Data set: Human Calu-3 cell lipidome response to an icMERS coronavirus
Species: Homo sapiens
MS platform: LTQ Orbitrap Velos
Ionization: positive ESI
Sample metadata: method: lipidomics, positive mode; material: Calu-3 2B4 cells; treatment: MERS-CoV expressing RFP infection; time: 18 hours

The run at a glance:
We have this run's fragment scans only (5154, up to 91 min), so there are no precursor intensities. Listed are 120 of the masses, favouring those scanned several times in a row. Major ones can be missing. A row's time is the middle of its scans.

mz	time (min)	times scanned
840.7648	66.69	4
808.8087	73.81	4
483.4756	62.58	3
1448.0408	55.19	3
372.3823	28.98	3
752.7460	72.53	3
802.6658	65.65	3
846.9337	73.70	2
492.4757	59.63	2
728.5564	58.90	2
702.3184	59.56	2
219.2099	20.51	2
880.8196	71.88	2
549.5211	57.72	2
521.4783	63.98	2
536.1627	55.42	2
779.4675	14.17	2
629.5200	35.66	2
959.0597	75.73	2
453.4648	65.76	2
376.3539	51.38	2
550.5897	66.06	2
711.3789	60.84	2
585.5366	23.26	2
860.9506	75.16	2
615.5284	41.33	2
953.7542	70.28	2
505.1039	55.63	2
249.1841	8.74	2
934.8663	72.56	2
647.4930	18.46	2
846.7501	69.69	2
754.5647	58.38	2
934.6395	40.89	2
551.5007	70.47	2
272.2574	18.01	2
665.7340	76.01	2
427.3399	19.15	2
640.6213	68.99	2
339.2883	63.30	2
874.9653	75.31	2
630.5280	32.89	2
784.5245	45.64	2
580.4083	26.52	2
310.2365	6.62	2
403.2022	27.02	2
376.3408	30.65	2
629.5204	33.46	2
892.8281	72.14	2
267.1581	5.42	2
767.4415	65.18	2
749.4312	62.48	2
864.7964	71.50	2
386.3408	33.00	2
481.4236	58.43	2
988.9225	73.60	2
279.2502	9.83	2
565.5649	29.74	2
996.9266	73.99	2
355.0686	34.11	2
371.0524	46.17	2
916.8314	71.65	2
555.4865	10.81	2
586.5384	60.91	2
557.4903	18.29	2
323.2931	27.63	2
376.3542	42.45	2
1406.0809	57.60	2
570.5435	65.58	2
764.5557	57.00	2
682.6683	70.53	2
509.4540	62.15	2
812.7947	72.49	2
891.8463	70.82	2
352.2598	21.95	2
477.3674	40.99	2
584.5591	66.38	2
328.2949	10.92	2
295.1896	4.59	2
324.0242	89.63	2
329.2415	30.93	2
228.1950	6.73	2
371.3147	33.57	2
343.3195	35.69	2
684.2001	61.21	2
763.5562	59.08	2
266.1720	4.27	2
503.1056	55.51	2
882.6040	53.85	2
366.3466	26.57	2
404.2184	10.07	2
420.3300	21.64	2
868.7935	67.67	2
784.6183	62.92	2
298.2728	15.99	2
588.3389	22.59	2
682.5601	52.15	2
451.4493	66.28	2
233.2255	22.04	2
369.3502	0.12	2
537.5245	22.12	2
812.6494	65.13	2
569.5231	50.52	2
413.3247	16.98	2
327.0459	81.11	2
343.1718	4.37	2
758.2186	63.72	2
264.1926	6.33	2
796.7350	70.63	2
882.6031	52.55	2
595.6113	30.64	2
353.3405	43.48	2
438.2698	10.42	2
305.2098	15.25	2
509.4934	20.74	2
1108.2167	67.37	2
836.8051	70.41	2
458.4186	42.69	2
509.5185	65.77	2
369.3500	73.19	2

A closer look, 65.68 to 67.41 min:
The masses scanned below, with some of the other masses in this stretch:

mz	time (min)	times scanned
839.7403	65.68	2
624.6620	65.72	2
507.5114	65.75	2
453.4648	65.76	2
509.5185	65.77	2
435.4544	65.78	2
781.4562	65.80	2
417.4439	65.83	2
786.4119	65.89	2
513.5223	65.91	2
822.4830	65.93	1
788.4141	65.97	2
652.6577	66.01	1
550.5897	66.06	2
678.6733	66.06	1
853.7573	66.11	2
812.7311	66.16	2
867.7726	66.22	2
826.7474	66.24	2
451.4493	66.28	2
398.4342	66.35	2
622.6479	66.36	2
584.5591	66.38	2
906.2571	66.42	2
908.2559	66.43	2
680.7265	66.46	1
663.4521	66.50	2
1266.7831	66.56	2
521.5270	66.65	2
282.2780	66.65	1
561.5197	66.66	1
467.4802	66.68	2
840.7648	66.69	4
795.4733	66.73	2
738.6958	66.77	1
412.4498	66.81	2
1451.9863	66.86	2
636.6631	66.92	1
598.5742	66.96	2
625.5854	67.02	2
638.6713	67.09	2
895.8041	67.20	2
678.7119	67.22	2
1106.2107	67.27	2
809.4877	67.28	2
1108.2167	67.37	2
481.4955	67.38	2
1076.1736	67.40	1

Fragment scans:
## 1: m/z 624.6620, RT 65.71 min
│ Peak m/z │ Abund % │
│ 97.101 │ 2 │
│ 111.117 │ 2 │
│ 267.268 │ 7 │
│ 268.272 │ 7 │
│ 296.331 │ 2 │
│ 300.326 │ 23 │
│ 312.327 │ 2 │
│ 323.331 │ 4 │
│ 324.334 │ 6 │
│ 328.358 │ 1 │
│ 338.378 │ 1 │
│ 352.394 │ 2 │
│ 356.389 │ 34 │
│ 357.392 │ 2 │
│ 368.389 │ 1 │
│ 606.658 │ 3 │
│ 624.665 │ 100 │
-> Tentative formulas, best first: C41H86NO2+ 0.50. If C41H86NO2+: assigned ions: 356.389 C23H50NO+, 352.394 C24H50N+, 338.378 C23H48N+, 328.358 C21H46NO+, 323.331 C22H43O+, 312.327 C20H42NO+, 300.326 C19H42NO+, 296.331 C20H42N+, 267.268 C18H35O+, 111.117 C8H15+, 97.101 C7H13+. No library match.

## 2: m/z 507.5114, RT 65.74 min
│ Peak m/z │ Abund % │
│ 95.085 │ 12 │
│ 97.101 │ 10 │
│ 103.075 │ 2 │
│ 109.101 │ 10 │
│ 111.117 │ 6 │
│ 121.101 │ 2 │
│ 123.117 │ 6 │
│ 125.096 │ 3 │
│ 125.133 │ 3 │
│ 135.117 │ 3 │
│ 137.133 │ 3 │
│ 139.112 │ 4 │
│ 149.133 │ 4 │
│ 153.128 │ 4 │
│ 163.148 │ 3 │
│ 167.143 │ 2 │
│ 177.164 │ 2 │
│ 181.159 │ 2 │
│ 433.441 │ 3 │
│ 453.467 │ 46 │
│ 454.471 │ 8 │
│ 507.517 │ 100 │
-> Ion formula probably C34H67O2+.
Peak assignments: 95.085 C7H11+ | 97.101 C7H13+ | 103.075 C5H11O2+ | 109.101 C8H13+ | 111.117 C8H15+ | 121.101 C9H13+ | 123.117 C9H15+ | 125.096 C8H13O+ | 125.133 C9H17+ | 135.117 C10H15+ | 137.133 C10H17+ | 139.112 C9H15O+ | 149.133 C11H17+ | 153.128 C10H17O+ | 163.148 C12H19+ | 167.143 C11H19O+ | 177.164 C13H21+ | 181.159 C12H21O+ | 433.441 C30H57O+ (C4H10O lost) | 453.467 C30H61O2+ (C4H6 lost) | 507.517 C34H67O2+ (precursor)

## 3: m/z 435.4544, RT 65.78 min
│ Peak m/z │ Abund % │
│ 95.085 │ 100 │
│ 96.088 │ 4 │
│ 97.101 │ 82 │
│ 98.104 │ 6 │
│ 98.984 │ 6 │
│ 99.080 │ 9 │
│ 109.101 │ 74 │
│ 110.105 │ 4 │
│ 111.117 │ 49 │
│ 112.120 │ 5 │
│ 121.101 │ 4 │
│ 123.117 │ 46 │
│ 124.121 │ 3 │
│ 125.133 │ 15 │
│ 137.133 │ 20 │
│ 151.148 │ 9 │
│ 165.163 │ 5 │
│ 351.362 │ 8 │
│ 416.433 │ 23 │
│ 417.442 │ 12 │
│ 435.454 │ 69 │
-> C30H59O+; most likely C30H58O as [M+H]+. No structure assigned.
Peak assignments: 95.085 C7H11+ | 97.101 C7H13+ | 99.080 C6H11O+ | 109.101 C8H13+ | 111.117 C8H15+ | 121.101 C9H13+ | 123.117 C9H15+ | 125.133 C9H17+ | 137.133 C10H17+ | 151.148 C11H19+ | 165.163 C12H21+ | 351.362 C24H47O+ (C6H12 lost) | 435.454 C30H59O+ (precursor)
Possible structures for C30H58O [M+H]+ (probability): 0.07 CCCCCCCCCCCCCCCCCCCCCCCC=CCCCC(C)=O (in silico) | 0.05 cyclotriacontanone, O=C1CCCCCCCCCCCCCCCCCCCCCCCCCCCCC1 | 0.04 triacont-7-en-11-one, CCCCCCC=CCCC(=O)CCCCCCCCCCCCCCCCCCC | 0.84 something else

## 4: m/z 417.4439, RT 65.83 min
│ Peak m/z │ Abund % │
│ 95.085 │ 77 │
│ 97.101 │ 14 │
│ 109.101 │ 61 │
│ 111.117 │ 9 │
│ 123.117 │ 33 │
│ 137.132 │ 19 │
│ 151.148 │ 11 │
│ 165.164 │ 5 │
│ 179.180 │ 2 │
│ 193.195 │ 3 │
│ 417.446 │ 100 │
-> Appears at about the same time as scan 3, and the two masses fit one molecule, C30H58O, as [M+H]+ there and [M+H-H2O]+ here. That would make the ion C30H57+.
Peak assignments: 95.085 C7H11+ | 97.101 C7H13+ | 109.101 C8H13+ | 111.117 C8H15+ | 123.117 C9H15+ | 137.132 C10H17+ | 151.148 C11H19+ | 165.164 C12H21+ | 417.446 C30H57+ (precursor)

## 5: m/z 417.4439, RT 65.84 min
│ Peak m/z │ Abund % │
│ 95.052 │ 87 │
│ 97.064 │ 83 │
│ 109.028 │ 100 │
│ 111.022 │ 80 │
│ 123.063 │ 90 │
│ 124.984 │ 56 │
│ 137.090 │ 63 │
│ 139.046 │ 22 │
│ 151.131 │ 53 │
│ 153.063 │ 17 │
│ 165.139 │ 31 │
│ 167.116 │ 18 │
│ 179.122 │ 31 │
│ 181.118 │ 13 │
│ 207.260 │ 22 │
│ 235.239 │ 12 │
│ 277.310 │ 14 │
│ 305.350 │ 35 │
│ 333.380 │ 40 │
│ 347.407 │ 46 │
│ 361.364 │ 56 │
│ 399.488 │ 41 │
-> Comes out with scan 3, and the two masses fit one molecule, C30H58O, as [M+H]+ there and [M+H-H2O]+ here. So this ion is probably C30H57+.

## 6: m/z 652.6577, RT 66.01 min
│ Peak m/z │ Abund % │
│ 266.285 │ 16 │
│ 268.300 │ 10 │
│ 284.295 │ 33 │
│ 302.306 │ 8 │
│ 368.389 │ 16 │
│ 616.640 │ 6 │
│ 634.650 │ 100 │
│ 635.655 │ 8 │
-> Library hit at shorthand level: Cer 42:0;O2 | C42H85NO3 | [M+H]+. Sum composition; the individual chains are not resolved.
Peak assignments: 266.285 C18H36N+ | 268.300 C18H38N+ | 284.295 C18H38NO+ | 302.306 C18H40NO2+ | 368.389 C24H50NO+ | 616.640 C42H82NO+ (2 H2O lost) | 634.650 C42H84NO2+ (H2O lost)

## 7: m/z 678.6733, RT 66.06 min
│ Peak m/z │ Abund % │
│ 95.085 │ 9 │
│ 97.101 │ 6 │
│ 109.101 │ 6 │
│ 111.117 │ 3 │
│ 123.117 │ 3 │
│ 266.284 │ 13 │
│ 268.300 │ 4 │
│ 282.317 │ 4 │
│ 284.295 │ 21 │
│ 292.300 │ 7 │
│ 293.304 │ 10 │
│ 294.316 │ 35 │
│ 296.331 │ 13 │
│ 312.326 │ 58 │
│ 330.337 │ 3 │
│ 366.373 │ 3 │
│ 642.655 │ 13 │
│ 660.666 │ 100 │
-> C44H88NO3+; most likely C44H87NO3 as [M+H]+. No structure assigned. Class: Sphingolipids.
Peak assignments: 95.085 C7H11+ | 97.101 C7H13+ | 109.101 C8H13+ | 266.284 C18H36N+ | 284.295 C18H38NO+ | 292.300 C20H38N+ | 294.316 C20H40N+ | 296.331 C20H42N+ | 312.326 C20H42NO+ | 642.655 C44H84NO+ (2 H2O lost) | 660.666 C44H86NO2+ (H2O lost)

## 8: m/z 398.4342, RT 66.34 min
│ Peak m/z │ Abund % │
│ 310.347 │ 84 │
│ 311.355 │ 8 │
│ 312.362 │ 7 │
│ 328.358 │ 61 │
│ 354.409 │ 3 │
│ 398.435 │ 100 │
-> Composition C26H56NO+; not identified further.
Peak assignments: 310.347 C21H44N+ (C5H12O lost) | 312.362 C21H46N+ (C5H10O lost) | 328.358 C21H46NO+ (C5H10 lost) | 398.435 C26H56NO+ (precursor)

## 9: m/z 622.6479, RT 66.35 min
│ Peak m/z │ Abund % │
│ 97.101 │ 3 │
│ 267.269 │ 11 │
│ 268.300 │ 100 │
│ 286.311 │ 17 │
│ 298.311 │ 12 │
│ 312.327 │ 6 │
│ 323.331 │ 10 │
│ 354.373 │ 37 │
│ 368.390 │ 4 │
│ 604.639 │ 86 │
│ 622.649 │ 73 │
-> C41H84NO2+; most likely C41H83NO2 as [M+H]+. No structure assigned.
Peak assignments: 267.269 C18H35O+ | 268.300 C18H38N+ | 286.311 C18H40NO+ | 298.311 C19H40NO+ | 312.327 C20H42NO+ | 323.331 C22H43O+ | 354.373 C23H48NO+ | 604.639 C41H82NO+ (H2O lost) | 622.649 C41H84NO2+ (precursor)
Possible structures for C41H83NO2 [M+H]+ (probability): 0.19 CCCCCCCCCCCCCCCCCCCCCCC(=O)NC(C)C(O)CCCCCCCCCCCCCCC (in silico) | 0.81 something else

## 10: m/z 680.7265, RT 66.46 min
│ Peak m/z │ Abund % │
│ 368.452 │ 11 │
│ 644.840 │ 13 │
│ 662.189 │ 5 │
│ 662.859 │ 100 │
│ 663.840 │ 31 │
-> Likely inorganic or metal-containing ion.

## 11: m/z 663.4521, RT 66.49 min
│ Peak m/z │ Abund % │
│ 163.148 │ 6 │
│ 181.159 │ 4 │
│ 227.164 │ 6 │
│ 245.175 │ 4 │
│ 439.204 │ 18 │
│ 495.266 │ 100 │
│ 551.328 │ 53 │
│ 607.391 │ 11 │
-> [M+H]+, C42H63O4P, CC(C)(C)c1ccc(OP(=O)(Oc2ccc(C(C)(C)C)cc2C(C)(C)C)Oc2ccc(C(C)(C)C)cc2C(C)(C)C)c(C(C)(C)C)c1, Tris(2,4-di-tert-butylphenyl)phosphate [level 2].
Peak assignments: 439.204 C26H32O4P+ | 495.266 C30H40O4P+ | 551.328 C34H48O4P+ | 607.391 C38H56O4P+ (C4H8 lost)

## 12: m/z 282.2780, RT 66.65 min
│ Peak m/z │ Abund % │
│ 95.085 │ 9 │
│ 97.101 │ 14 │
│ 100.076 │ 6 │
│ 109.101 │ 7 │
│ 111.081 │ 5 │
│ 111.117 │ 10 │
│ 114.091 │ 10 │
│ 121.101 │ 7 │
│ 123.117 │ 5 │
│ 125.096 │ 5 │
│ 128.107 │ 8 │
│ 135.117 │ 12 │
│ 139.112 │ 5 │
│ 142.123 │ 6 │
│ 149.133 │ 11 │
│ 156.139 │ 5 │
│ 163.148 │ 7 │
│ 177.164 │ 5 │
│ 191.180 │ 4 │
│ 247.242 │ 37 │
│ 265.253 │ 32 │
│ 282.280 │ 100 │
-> FA 18:1 amide, C18H35NO, [M+H]+ (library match).
Peak assignments: 95.085 C7H11+ | 97.101 C7H13+ | 100.076 C5H10NO+ | 109.101 C8H13+ | 111.081 C7H11O+ | 111.117 C8H15+ | 114.091 C6H12NO+ | 121.101 C9H13+ | 123.117 C9H15+ | 125.096 C8H13O+ | 128.107 C7H14NO+ | 135.117 C10H15+ | 139.112 C9H15O+ | 142.123 C8H16NO+ | 149.133 C11H17+ | 156.139 C9H18NO+ | 247.242 C18H31+ (H2O + NH3 lost) | 265.253 C18H33O+ (NH3 lost) | 282.280 C18H36NO+ (precursor)

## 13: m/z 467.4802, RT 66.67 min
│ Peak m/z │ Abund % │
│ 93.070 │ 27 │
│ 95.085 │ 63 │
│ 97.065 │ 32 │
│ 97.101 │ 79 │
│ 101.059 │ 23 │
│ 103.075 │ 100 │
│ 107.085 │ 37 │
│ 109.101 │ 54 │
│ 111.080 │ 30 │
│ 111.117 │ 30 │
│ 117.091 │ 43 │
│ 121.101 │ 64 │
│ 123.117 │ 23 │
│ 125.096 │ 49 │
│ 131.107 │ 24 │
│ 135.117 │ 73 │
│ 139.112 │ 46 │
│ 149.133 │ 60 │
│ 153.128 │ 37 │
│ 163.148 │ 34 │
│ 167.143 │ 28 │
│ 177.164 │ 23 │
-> Ion formula probably C31H63O2+.
Peak assignments: 93.070 C7H9+ | 95.085 C7H11+ | 97.065 C6H9O+ | 97.101 C7H13+ | 101.059 C5H9O2+ | 103.075 C5H11O2+ | 107.085 C8H11+ | 109.101 C8H13+ | 111.080 C7H11O+ | 111.117 C8H15+ | 117.091 C6H13O2+ | 121.101 C9H13+ | 123.117 C9H15+ | 125.096 C8H13O+ | 131.107 C7H15O2+ | 135.117 C10H15+ | 139.112 C9H15O+ | 149.133 C11H17+ | 153.128 C10H17O+ | 163.148 C12H19+ | 167.143 C11H19O+ | 177.164 C13H21+

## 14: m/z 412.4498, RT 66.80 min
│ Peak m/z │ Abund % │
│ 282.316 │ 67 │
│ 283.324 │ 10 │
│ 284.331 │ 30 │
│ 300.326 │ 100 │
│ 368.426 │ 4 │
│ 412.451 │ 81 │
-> C27H58NO+; most likely C27H58NO as [M]+. No structure assigned. Class: Organonitrogen compounds.
Peak assignments: 282.316 C19H40N+ | 284.331 C19H42N+ | 300.326 C19H42NO+ | 412.451 C27H58NO+ (precursor)

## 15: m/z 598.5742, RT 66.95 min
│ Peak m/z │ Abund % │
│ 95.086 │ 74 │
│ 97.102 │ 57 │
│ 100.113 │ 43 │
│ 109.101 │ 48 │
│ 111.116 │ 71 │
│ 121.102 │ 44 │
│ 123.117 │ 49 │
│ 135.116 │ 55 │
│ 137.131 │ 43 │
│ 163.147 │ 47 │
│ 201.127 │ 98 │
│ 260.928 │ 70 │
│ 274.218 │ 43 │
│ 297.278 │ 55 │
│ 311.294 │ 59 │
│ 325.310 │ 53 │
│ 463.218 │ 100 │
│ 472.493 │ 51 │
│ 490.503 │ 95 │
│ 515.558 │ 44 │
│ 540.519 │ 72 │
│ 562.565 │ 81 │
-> Ion formula probably C37H76NO4+.

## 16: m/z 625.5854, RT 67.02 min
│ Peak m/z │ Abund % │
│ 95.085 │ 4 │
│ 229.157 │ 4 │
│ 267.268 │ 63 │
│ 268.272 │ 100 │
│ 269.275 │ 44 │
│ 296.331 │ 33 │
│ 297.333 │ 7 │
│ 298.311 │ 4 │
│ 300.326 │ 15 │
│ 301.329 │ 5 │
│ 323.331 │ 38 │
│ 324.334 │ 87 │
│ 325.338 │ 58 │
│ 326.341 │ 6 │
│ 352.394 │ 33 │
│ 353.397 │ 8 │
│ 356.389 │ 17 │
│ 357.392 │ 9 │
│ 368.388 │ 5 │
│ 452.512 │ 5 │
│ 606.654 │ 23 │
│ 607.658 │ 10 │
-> Ion formula probably C38H77N2O4+.

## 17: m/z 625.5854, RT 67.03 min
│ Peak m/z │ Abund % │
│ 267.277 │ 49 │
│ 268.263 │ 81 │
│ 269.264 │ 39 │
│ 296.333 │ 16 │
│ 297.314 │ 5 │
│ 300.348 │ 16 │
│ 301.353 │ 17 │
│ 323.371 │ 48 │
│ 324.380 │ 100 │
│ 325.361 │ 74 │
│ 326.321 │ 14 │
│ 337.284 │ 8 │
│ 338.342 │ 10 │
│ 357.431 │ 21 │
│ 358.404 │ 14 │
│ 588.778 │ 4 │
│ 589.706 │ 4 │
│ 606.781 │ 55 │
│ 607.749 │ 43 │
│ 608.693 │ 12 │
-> Ion formula probably C38H77N2O4+.

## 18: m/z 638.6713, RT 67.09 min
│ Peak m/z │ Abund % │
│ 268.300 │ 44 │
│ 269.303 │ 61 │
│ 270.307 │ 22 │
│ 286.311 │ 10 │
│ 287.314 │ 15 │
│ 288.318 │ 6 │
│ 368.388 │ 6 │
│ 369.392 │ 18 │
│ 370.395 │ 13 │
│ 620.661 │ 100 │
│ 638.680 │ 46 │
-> Ion formula probably C42H86NO2+. The selected precursor is its M+2 isotope peak.

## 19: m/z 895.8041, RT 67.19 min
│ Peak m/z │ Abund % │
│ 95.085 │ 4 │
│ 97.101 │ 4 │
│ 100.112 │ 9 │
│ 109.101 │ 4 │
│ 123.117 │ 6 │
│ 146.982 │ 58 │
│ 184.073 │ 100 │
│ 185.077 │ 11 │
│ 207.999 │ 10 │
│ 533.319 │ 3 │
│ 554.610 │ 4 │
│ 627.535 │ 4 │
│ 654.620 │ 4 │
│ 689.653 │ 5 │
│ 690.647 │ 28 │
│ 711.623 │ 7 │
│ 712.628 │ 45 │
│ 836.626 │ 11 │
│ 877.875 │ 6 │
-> Low-mass fragments fit 123.117 C9H15+, 100.112 C6H14N+. No formula scored well. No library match.

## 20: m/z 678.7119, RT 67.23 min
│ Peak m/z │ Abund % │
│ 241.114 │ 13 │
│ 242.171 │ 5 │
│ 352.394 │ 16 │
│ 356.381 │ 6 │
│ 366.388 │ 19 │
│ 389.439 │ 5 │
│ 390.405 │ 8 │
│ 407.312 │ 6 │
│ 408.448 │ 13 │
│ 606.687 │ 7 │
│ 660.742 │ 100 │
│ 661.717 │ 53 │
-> Likely inorganic or metal-containing ion. A better scan would help confirm this.

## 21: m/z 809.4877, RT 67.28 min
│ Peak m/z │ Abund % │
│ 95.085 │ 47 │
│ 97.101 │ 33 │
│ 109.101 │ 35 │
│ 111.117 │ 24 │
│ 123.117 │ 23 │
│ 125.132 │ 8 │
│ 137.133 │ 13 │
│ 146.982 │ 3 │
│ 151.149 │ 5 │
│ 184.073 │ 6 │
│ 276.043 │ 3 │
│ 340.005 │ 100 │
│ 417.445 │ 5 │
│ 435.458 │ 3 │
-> Low-mass fragments fit 137.133 C10H17+, 125.132 C9H17+, 123.117 C9H15+, 111.117 C8H15+, 109.101 C8H13+, 97.101 C7H13+, 95.085 C7H11+. No formula scored well. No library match.

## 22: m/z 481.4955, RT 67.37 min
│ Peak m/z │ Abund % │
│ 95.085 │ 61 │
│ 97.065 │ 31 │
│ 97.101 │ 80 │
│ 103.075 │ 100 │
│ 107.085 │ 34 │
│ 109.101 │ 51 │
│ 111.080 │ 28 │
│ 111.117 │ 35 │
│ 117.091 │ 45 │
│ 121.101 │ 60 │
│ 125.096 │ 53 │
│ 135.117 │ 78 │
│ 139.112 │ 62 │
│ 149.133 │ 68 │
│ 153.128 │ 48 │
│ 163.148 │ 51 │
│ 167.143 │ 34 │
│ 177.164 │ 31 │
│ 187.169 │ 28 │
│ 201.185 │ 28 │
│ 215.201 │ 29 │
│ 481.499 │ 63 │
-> [M+H]+ of C32H64O2; a weak lead is Methyl hentriacontanoate, CCCCCCCCCCCCCCCCCCCCCCCCCCCCCCC(=O)OC or something close to it. Class: Fatty Acyls.
Peak assignments: 95.085 C7H11+ | 97.065 C6H9O+ | 97.101 C7H13+ | 103.075 C5H11O2+ | 107.085 C8H11+ | 109.101 C8H13+ | 111.080 C7H11O+ | 111.117 C8H15+ | 117.091 C6H13O2+ | 121.101 C9H13+ | 125.096 C8H13O+ | 135.117 C10H15+ | 139.112 C9H15O+ | 149.133 C11H17+ | 153.128 C10H17O+ | 163.148 C12H19+ | 167.143 C11H19O+ | 177.164 C13H21+ | 187.169 C11H23O2+ | 201.185 C12H25O2+ | 215.201 C13H27O2+ | 481.499 C32H65O2+ (precursor)
Possible structures for C32H64O2 [M+H]+ (probability): 0.21 Methyl hentriacontanoate, CCCCCCCCCCCCCCCCCCCCCCCCCCCCCCC(=O)OC | 0.05 ethyl triacontanoate, CCCCCCCCCCCCCCCCCCCCCCCCCCCCCC(=O)OCC | 0.04 hexyl hexacosanoate, CCCCCCCCCCCCCCCCCCCCCCCCCC(=O)OCCCCCC | 0.70 something else

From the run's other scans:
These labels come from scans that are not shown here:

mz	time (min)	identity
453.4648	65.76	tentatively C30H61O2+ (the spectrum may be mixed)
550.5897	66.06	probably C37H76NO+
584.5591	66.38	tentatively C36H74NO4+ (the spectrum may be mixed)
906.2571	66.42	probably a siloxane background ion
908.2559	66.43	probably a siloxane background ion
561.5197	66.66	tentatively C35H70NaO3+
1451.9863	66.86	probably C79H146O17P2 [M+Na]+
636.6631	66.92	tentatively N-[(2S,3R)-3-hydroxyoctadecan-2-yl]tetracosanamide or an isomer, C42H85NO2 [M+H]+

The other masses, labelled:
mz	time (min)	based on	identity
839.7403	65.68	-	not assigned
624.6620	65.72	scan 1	not assigned
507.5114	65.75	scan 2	tentatively C34H67O2+
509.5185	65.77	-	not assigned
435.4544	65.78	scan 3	probably C30H58O [M+H]+
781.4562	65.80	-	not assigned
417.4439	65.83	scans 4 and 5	C30H57+
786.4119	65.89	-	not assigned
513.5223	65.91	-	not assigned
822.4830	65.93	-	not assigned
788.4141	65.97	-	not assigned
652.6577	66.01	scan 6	putatively Cer 42:0;O2, C42H85NO3 [M+H]+
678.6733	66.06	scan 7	probably C44H87NO3 [M+H]+
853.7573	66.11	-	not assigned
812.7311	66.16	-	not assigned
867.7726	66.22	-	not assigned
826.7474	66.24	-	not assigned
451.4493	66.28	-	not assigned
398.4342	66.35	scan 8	C26H56NO+
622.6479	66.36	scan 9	probably C41H83NO2 [M+H]+
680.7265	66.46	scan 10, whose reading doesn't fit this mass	not assigned
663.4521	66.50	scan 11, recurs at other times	putatively Tris(2,4-di-tert-butylphenyl)phosphate, C42H63O4P [M+H]+, usually a lab contaminant (perhaps background, or a peak's tail)
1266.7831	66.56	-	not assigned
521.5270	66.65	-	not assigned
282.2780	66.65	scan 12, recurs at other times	putatively FA 18:1 amide, C18H35NO [M+H]+, usually a lab contaminant (perhaps background, or a peak's tail)
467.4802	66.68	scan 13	tentatively C31H63O2+
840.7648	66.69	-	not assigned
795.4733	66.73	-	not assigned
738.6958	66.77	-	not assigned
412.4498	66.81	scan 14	probably C27H58NO [M]+
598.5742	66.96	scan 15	tentatively C37H76NO4+
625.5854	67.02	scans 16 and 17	tentatively C38H77N2O4+
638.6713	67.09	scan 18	perhaps an isotope peak of C42H86NO2+
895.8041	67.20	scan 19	not assigned
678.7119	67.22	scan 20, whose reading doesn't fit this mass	not assigned
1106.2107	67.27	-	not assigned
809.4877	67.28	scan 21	not assigned
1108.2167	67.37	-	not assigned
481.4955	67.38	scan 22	tentatively Methyl hentriacontanoate or an isomer, C32H64O2 [M+H]+
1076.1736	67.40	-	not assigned